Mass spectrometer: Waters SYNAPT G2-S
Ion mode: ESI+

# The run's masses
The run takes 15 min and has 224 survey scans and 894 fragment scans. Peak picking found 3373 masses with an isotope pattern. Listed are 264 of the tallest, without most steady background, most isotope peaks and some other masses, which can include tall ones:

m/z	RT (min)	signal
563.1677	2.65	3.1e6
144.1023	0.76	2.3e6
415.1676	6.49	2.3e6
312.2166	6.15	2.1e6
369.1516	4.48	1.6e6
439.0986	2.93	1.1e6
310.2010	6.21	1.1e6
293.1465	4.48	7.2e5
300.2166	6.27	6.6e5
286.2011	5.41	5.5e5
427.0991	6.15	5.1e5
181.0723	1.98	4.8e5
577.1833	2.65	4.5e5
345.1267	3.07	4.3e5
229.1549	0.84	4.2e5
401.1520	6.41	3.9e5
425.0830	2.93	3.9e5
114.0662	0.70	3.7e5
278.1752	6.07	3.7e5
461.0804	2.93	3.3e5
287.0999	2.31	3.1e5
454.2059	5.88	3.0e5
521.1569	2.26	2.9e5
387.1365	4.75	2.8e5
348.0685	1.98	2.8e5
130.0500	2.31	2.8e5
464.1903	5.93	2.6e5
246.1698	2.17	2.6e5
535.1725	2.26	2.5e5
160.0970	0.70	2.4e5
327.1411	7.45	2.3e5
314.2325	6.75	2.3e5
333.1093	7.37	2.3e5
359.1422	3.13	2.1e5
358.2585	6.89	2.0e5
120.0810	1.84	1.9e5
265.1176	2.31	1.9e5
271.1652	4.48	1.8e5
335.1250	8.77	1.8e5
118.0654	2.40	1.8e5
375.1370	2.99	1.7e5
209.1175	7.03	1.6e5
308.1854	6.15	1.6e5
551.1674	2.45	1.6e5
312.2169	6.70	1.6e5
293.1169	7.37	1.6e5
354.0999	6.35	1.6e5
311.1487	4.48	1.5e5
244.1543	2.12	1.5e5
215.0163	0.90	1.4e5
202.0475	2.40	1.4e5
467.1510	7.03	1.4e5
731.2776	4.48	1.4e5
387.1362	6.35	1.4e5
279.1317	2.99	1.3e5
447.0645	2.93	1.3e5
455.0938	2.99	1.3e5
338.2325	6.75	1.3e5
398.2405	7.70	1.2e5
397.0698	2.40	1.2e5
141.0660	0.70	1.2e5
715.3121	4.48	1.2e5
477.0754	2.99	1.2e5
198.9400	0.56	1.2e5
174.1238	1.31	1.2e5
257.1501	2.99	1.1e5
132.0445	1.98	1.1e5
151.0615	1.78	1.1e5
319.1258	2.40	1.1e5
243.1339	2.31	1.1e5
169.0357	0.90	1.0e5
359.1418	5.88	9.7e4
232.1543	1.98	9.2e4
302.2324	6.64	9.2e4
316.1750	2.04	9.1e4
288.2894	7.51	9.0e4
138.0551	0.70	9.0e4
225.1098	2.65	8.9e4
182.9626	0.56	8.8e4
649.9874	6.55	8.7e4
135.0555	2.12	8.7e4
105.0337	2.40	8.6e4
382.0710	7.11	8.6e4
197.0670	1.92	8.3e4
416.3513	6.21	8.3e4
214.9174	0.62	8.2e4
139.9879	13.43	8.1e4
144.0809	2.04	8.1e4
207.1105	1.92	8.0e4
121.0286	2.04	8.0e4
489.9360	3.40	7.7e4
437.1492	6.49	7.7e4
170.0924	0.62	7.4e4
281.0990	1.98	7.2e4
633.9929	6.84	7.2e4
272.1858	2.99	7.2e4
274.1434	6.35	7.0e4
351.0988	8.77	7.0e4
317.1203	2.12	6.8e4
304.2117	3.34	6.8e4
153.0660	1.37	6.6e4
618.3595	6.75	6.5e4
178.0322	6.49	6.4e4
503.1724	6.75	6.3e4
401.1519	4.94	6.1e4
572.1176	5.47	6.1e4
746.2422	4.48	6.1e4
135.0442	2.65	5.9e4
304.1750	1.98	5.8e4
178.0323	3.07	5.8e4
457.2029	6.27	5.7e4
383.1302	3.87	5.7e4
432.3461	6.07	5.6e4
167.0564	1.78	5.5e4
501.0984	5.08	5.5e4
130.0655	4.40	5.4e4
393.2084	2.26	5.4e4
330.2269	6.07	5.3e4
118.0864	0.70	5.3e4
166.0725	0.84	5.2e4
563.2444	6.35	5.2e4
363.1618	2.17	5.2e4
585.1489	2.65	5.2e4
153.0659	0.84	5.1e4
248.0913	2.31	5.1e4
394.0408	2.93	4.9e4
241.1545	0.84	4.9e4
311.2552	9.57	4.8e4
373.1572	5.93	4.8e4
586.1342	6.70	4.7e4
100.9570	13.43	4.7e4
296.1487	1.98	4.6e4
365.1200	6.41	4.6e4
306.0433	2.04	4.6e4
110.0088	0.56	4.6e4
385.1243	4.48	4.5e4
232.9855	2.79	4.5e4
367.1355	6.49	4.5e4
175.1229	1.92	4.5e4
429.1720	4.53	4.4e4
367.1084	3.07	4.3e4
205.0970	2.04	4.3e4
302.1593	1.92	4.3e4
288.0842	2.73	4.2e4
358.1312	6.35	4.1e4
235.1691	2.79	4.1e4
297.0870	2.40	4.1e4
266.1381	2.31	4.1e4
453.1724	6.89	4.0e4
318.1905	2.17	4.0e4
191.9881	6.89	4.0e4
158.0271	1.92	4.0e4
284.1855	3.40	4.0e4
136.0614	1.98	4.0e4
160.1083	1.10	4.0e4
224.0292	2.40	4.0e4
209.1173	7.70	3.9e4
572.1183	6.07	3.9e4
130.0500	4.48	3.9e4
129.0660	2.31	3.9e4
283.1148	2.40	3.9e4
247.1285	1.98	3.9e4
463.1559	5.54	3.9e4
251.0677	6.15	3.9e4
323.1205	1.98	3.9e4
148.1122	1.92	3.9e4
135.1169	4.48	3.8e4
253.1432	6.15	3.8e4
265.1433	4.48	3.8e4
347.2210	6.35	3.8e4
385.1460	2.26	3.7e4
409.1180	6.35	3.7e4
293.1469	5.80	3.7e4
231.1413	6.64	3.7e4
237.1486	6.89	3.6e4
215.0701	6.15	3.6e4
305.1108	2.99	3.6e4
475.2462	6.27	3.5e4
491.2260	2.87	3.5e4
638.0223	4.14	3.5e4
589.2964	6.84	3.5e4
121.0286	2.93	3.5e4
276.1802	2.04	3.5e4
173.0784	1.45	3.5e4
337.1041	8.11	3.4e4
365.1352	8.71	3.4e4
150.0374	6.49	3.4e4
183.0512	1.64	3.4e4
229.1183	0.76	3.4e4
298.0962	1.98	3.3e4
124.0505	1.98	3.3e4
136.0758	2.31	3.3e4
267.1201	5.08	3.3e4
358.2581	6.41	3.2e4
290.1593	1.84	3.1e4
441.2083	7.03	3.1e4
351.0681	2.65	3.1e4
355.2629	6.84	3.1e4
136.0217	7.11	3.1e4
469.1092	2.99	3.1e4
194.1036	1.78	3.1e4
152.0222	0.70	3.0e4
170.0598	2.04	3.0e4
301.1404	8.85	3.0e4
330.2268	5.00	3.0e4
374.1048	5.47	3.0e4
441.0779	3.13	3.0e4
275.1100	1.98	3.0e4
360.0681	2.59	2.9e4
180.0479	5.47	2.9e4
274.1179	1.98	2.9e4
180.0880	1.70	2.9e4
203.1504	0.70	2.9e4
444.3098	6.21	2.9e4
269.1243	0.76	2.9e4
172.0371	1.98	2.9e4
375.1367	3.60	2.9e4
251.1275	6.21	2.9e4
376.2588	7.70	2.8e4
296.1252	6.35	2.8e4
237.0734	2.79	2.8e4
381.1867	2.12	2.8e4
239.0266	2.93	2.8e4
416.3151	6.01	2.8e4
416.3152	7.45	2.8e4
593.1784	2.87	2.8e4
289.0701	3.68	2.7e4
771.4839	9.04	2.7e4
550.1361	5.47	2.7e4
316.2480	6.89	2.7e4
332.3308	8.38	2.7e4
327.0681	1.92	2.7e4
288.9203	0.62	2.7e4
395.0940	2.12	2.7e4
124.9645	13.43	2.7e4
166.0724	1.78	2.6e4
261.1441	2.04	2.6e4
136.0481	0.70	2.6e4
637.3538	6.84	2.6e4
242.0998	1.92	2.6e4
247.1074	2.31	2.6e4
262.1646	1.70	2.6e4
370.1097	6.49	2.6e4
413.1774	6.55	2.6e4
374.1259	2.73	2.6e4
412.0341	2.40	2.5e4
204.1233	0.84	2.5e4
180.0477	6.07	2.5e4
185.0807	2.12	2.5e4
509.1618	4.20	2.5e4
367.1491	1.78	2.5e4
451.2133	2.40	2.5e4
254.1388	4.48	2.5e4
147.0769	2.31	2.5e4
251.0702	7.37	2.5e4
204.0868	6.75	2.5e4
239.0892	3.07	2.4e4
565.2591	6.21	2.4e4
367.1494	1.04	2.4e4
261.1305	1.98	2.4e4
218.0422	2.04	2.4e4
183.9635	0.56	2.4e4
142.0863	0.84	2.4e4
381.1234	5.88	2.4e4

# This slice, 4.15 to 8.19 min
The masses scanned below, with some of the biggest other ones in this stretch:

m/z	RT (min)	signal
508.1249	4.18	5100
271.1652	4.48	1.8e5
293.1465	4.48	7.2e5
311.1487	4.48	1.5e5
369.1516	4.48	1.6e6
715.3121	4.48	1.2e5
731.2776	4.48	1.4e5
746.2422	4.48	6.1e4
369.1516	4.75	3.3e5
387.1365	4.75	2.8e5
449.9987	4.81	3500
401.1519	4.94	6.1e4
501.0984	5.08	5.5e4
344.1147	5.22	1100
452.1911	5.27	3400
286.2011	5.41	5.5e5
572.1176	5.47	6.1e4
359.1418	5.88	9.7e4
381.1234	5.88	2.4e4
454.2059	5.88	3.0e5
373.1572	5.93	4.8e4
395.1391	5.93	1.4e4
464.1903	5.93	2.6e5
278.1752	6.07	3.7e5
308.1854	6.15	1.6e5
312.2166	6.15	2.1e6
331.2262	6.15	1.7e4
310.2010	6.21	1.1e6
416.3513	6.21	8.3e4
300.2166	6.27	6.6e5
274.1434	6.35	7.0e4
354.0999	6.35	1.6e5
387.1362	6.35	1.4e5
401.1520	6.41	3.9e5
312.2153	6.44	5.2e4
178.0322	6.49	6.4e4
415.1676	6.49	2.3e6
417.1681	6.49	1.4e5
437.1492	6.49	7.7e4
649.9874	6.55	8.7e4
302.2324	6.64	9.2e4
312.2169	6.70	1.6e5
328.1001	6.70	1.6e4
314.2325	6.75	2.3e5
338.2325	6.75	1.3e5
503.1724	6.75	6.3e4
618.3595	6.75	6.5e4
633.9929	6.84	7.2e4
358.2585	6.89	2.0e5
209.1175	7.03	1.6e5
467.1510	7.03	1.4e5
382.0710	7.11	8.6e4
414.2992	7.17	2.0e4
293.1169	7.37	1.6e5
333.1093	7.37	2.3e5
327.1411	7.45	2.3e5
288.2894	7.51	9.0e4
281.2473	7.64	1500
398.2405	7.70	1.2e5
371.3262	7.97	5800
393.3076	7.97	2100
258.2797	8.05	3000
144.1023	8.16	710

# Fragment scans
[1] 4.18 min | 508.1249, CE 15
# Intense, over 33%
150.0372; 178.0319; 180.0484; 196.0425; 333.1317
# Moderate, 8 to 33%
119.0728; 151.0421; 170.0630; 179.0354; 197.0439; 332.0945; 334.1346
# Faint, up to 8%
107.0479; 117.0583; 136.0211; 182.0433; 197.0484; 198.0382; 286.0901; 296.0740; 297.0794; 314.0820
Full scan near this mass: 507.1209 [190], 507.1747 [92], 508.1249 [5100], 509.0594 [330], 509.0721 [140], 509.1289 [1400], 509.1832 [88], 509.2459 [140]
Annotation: Precursor loses C6H8O6 to 332.0945. Ranked ion formulas (unconfirmed): C23H26NO10S+, score 0.15. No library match.

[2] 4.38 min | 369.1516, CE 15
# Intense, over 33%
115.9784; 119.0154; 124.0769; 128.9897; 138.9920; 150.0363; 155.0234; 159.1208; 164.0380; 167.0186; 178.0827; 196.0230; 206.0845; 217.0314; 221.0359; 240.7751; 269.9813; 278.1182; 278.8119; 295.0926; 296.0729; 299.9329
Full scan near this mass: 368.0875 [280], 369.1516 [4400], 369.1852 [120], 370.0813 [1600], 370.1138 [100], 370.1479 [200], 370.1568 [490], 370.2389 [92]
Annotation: Composition C16H26NaO8+; not identified further. A better scan would help confirm this. Some main peaks are unassigned, so the spectrum may be mixed.

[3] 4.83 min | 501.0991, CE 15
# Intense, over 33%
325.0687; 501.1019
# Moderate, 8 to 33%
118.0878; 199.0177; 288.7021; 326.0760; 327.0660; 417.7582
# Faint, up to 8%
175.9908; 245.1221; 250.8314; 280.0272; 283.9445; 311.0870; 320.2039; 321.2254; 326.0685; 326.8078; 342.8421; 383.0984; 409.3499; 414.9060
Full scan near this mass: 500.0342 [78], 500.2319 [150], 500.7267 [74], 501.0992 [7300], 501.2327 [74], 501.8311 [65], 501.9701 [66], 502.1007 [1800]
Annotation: Ion formula probably C22H22NaO12+. Confidence 0.62.
Assigned peaks:
501.1019: precursor
325.0687: C16H14NaO6+
311.0870: C16H16NaO5+

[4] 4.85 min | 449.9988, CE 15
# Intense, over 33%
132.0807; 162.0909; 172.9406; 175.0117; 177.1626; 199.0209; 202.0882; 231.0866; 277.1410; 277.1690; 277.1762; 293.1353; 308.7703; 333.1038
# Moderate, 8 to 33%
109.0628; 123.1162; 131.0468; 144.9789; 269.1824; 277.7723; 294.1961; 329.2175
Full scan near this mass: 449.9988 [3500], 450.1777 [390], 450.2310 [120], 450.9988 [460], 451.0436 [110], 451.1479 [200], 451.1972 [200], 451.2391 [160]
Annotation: Low-mass fragments fit 132.0807 C9H10N+. No formula scored well. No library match.

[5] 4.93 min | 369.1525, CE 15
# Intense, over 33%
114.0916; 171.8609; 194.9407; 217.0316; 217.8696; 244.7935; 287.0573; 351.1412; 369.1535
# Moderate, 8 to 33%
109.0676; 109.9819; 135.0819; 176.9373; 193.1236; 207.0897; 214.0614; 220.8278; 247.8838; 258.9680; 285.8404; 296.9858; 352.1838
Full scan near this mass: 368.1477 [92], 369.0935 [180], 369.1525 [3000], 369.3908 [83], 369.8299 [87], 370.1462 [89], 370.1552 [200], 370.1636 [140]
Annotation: Ion formula probably C16H26NaO8+. A better scan would help confirm this. Some main peaks are unassigned, so the spectrum may be mixed.

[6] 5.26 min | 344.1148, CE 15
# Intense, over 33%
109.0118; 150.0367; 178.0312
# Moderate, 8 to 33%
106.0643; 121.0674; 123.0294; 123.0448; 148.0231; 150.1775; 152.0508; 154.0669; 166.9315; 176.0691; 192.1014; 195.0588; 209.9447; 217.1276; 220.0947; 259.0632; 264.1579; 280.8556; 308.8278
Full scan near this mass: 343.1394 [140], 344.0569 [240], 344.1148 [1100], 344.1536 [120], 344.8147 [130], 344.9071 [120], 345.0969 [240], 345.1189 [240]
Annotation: Ranked ion formulas (unconfirmed): C15H22NO6S+, score 0.18. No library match. The spectrum may be mixed.

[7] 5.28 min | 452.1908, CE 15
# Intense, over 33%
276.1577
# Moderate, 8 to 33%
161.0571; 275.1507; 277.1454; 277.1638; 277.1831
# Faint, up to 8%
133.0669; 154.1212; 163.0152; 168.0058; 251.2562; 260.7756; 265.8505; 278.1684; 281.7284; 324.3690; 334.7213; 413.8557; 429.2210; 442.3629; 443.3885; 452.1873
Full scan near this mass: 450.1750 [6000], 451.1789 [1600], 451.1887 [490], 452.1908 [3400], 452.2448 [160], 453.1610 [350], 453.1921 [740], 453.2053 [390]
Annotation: Likely formula C22H29NO9 ([M+H]+, ion C22H30NO9+). Confidence 0.87. Likely class: Organooxygen compounds. A better scan would help confirm this.
Assigned peaks:
452.1873: precursor
277.1454: C16H21O4+
275.1507: C13H23O6+

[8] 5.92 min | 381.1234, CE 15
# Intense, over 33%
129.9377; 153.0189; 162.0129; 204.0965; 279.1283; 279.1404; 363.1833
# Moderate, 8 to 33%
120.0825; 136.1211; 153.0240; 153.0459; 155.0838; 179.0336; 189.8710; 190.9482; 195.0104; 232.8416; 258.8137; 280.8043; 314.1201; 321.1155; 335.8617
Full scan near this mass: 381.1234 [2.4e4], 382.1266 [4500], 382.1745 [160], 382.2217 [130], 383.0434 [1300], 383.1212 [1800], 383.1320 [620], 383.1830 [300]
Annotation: No formula scored well. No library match.

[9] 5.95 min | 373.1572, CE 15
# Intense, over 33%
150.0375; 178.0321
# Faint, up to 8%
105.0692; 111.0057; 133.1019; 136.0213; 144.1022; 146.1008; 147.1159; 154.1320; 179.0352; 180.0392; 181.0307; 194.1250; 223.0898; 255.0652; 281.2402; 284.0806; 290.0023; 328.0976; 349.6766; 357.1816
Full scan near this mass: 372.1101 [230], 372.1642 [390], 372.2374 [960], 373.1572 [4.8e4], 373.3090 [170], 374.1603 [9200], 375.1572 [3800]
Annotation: [M+H]+ of C20H24N2O3S, probably Desacetyldiltiazem, COc1ccc(C2Sc3ccccc3N(CCN(C)C)C(=O)C2O)cc1. Confidence 0.83. Likely class: Benzothiazepines.
Ranked candidates for C20H24N2O3S [M+H]+:
Desacetyldiltiazem, COc1ccc(C2Sc3ccccc3N(CCN(C)C)C(=O)C2O)cc1: 0.83
something else: 0.17
Assigned peaks:
223.0898: C11H15N2OS+
178.0321: C9H8NOS+
150.0375: C8H8NS+
147.1159: C11H15+
144.1022: C7H14NO2+
105.0692: C8H9+

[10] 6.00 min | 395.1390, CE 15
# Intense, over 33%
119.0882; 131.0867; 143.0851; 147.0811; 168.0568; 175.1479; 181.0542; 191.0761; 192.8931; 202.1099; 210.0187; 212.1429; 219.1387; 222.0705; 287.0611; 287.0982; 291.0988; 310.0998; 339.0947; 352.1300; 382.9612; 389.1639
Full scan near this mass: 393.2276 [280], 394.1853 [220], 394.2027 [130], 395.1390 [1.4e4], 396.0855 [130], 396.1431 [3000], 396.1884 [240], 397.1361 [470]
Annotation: Elutes with scan 9, and together they fit one molecule, C20H24N2O3S, as [M+H]+ there and [M+Na]+ here. Tentatively Desacetyldiltiazem, COc1ccc(C2Sc3ccccc3N(CCN(C)C)C(=O)C2O)cc1 (C20H24N2O3S, [M+Na]+). Confidence 0.69. Likely class: Benzothiazepines. This ion alone may not settle the call.
Assigned peaks:
291.0988: C17H16NaO3+
219.1387: C14H19O2+
175.1479: C13H19+
147.0811: C10H11O+
143.0851: C11H11+
131.0867: C10H11+
119.0882: C6H15S+

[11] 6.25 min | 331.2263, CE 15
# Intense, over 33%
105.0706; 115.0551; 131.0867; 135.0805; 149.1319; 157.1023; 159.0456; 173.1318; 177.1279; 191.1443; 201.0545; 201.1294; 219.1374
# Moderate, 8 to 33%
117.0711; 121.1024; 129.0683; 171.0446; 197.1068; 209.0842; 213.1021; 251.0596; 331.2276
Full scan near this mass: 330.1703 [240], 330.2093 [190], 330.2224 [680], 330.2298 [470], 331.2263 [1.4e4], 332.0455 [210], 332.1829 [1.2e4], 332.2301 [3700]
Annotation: Ion formula probably C21H31O3+. Confidence 0.87.
Ranked candidates for C21H30O3 [M+H]+:
Bezisterim, C#CC1(O)CCC2C3C(O)C=C4CC(O)CCC4(C)C3CCC21C: 0.24
Furospongin 1, CC(=CCCc1ccoc1)CC(O)CC(C)CCCc1ccoc1: 0.05
C#CC1CCC2C3C(O)C=C4CC(O)CC(O)C4(C)C3CCC12C: 0.04
something else: 0.67
Assigned peaks:
331.2276: precursor
219.1374: C14H19O2+
191.1443: C13H19O+
177.1279: C12H17O+
173.1318: C13H17+
171.0446: C11H7O2+
157.1023: C12H13+
149.1319: C11H17+
135.0805: C9H11O+
131.0867: C10H11+
121.1024: C9H13+
117.0711: C9H9+
115.0551: C9H7+
105.0706: C8H9+

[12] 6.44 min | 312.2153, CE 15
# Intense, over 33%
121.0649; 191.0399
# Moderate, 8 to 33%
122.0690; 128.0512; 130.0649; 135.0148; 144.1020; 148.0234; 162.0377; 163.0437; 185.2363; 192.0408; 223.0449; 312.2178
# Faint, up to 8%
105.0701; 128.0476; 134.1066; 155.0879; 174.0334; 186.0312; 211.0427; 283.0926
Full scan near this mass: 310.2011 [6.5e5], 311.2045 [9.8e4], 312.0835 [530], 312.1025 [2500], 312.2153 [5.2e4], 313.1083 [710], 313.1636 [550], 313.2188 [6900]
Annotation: Ion formula probably C17H30NO4+. A better scan would help confirm this.

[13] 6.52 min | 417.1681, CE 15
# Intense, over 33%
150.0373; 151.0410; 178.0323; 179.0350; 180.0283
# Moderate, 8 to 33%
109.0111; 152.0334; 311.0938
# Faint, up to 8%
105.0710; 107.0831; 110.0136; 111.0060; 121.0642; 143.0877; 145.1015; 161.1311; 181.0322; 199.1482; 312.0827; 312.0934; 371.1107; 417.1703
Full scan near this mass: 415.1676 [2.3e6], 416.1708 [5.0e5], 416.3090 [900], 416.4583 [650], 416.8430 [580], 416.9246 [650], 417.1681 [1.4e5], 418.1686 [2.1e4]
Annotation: Low-mass fragments fit 105.0710 C8H9+. Ranked ion formulas (unconfirmed): C18H29N2O7S+, score 0.16. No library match.

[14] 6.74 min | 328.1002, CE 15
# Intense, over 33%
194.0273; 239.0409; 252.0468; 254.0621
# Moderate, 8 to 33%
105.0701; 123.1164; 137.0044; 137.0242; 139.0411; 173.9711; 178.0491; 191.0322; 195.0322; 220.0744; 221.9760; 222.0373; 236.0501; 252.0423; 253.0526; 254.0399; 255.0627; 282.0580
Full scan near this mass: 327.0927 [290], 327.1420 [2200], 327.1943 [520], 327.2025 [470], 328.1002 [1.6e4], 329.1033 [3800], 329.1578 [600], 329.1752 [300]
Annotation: Precursor loses C2H6O to 282.0580. Low-mass fragments fit 105.0701 C8H9+. No formula scored well. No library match.

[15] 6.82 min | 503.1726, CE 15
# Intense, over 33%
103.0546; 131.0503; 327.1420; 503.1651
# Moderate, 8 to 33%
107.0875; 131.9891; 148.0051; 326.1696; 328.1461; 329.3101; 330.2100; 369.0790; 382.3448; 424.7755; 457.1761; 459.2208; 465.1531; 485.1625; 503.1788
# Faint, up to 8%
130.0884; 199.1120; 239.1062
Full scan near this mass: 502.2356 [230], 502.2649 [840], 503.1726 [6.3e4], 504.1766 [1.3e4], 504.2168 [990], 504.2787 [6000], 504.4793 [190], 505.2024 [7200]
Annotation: Precursor loses H2O to 485.1625, C6H8O6 to 327.1420. Low-mass fragments fit 103.0546 C8H7+. No formula scored well. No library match.

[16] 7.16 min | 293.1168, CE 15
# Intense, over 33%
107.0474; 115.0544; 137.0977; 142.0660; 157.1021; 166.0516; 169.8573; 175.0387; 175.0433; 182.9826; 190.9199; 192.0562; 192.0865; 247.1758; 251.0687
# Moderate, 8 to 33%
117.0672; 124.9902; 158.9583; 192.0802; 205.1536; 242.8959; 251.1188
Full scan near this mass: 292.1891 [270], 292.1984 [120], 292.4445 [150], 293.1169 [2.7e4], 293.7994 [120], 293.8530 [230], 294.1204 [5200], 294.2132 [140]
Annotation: Ion formula probably C19H17O3+. Some main peaks are unassigned, so the spectrum may be mixed.

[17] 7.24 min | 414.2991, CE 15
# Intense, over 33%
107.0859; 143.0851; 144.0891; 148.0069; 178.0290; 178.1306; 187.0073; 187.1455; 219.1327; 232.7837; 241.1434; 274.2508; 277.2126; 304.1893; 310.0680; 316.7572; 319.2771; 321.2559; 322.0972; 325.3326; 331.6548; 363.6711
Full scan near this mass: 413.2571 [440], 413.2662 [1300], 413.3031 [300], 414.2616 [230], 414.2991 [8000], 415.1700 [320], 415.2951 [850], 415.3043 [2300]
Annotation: Composition C26H40NO3+; not identified further. A better scan would help confirm this. Some main peaks are unassigned, so the spectrum may be mixed.

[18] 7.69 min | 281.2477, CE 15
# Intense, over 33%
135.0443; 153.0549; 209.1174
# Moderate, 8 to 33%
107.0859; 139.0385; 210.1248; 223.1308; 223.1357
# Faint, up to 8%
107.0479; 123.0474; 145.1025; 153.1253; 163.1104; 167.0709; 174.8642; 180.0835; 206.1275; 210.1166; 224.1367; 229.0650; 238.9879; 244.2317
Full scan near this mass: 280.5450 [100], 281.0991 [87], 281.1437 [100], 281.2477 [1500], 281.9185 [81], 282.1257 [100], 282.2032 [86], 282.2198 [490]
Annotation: Ion formula probably C18H33O2+. This ion alone may not settle the call. Some main peaks are unassigned, so the spectrum may be mixed.

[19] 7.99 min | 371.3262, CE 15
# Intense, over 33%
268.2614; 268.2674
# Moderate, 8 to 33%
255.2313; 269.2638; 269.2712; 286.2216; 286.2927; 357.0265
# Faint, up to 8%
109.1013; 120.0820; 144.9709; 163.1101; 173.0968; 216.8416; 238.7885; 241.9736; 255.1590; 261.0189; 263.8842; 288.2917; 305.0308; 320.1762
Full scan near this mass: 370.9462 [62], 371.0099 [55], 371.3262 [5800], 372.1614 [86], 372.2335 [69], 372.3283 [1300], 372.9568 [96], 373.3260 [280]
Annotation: Ion formula probably C21H43N2O3+. A better scan would help confirm this.

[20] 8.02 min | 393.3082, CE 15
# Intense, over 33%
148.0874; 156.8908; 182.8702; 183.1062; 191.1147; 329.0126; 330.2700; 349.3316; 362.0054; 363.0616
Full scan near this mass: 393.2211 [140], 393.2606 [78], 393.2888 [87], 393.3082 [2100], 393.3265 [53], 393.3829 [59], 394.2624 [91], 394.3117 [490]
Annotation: Ion formula probably C21H42N2NaO3+. This ion alone may not settle the call. Some main peaks are unassigned, so the spectrum may be mixed.

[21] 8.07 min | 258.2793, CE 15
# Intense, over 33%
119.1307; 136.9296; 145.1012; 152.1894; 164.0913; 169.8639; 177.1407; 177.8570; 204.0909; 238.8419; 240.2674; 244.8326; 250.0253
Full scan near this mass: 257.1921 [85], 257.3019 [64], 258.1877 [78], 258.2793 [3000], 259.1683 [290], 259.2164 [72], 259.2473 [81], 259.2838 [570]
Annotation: Ion formula probably C16H36NO+. A better scan would help confirm this. Some main peaks are unassigned, so the spectrum may be mixed.

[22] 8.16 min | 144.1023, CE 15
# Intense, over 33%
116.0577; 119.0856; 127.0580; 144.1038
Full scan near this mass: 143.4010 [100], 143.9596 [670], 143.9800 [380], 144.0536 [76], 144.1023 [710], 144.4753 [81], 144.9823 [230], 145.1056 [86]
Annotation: Ion formula probably C7H14NO2+. A better scan would help confirm this. Some main peaks are unassigned, so the spectrum may be mixed. The spectrum may be mixed.

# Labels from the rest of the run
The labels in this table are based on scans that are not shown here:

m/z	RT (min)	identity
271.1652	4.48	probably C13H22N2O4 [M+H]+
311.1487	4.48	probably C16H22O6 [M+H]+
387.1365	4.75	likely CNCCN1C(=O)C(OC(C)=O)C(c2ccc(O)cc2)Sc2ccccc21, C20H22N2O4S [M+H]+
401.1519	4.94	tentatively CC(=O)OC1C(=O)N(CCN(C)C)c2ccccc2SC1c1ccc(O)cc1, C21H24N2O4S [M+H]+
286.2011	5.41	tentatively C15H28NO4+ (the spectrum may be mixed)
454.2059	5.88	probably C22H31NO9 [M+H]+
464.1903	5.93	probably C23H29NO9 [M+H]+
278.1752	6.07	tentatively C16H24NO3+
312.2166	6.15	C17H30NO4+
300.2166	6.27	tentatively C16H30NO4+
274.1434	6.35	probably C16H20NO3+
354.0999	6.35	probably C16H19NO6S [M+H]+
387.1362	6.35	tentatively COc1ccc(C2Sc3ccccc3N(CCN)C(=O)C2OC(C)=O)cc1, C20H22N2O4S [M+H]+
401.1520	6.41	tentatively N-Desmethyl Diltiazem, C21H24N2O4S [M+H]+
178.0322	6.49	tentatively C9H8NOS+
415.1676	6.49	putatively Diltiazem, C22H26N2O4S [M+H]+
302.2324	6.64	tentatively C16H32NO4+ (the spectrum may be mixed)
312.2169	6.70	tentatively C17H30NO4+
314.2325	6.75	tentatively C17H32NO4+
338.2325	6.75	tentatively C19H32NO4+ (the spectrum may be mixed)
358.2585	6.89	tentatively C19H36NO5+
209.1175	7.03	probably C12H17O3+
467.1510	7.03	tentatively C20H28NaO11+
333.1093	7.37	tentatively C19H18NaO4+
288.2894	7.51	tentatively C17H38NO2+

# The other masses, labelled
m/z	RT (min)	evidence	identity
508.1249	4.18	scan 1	unlabelled
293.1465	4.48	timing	probably [M+Na]+ of the molecule that gives 271.1652 (C13H22N2O4)
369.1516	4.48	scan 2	probably C16H26NaO8+ (the spectrum may be mixed)
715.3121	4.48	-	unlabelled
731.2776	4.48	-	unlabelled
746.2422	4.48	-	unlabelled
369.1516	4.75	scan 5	tentatively C16H26NaO8+ (the spectrum may be mixed)
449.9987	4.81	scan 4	unlabelled
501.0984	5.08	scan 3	tentatively C22H22NaO12+
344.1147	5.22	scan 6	unlabelled
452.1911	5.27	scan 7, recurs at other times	probably C22H29NO9 [M+H]+ (perhaps background, or a peak's tail)
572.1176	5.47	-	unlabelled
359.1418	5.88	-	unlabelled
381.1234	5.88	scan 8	unlabelled
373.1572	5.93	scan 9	likely Desacetyldiltiazem, C20H24N2O3S [M+H]+
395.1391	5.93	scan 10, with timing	probably [M+Na]+ of the molecule that gives 373.1572 (likely Desacetyldiltiazem)
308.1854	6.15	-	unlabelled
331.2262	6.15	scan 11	tentatively C21H31O3+
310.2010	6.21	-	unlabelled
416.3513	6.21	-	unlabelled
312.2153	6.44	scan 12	tentatively C17H30NO4+
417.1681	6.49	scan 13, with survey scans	probably an isotope peak of 415.1676
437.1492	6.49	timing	probably [M+Na]+ of the molecule that gives 415.1676 (putatively Diltiazem)
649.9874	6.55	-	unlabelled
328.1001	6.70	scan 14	unlabelled
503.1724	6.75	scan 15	unlabelled
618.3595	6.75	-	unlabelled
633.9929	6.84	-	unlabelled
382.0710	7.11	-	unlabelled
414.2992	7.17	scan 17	probably C26H40NO3+ (the spectrum may be mixed)
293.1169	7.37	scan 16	tentatively C19H17O3+ (the spectrum may be mixed)
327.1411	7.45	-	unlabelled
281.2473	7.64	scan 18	tentatively C18H33O2+ (the spectrum may be mixed)
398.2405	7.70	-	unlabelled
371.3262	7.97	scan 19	tentatively C21H43N2O3+
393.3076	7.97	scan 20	tentatively C21H42N2NaO3+ (the spectrum may be mixed)
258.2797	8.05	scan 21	tentatively C16H36NO+ (the spectrum may be mixed)
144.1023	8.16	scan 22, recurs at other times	tentatively C7H14NO2+ (the spectrum may be mixed) (perhaps background, or a peak's tail)

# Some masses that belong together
- At 4.48 min, 2 masses probably come from one molecule, C13H22N2O4: 271.1652 [M+H]+ and 293.1465 [M+Na]+.
- At 5.93 min, 2 masses probably come from one molecule, likely Desacetyldiltiazem (C20H24N2O3S): 373.1572 [M+H]+ and 395.1391 [M+Na]+.
- At 6.49 min, 2 masses probably come from one molecule, putatively Diltiazem (C22H26N2O4S): 415.1676 [M+H]+ and 437.1492 [M+Na]+.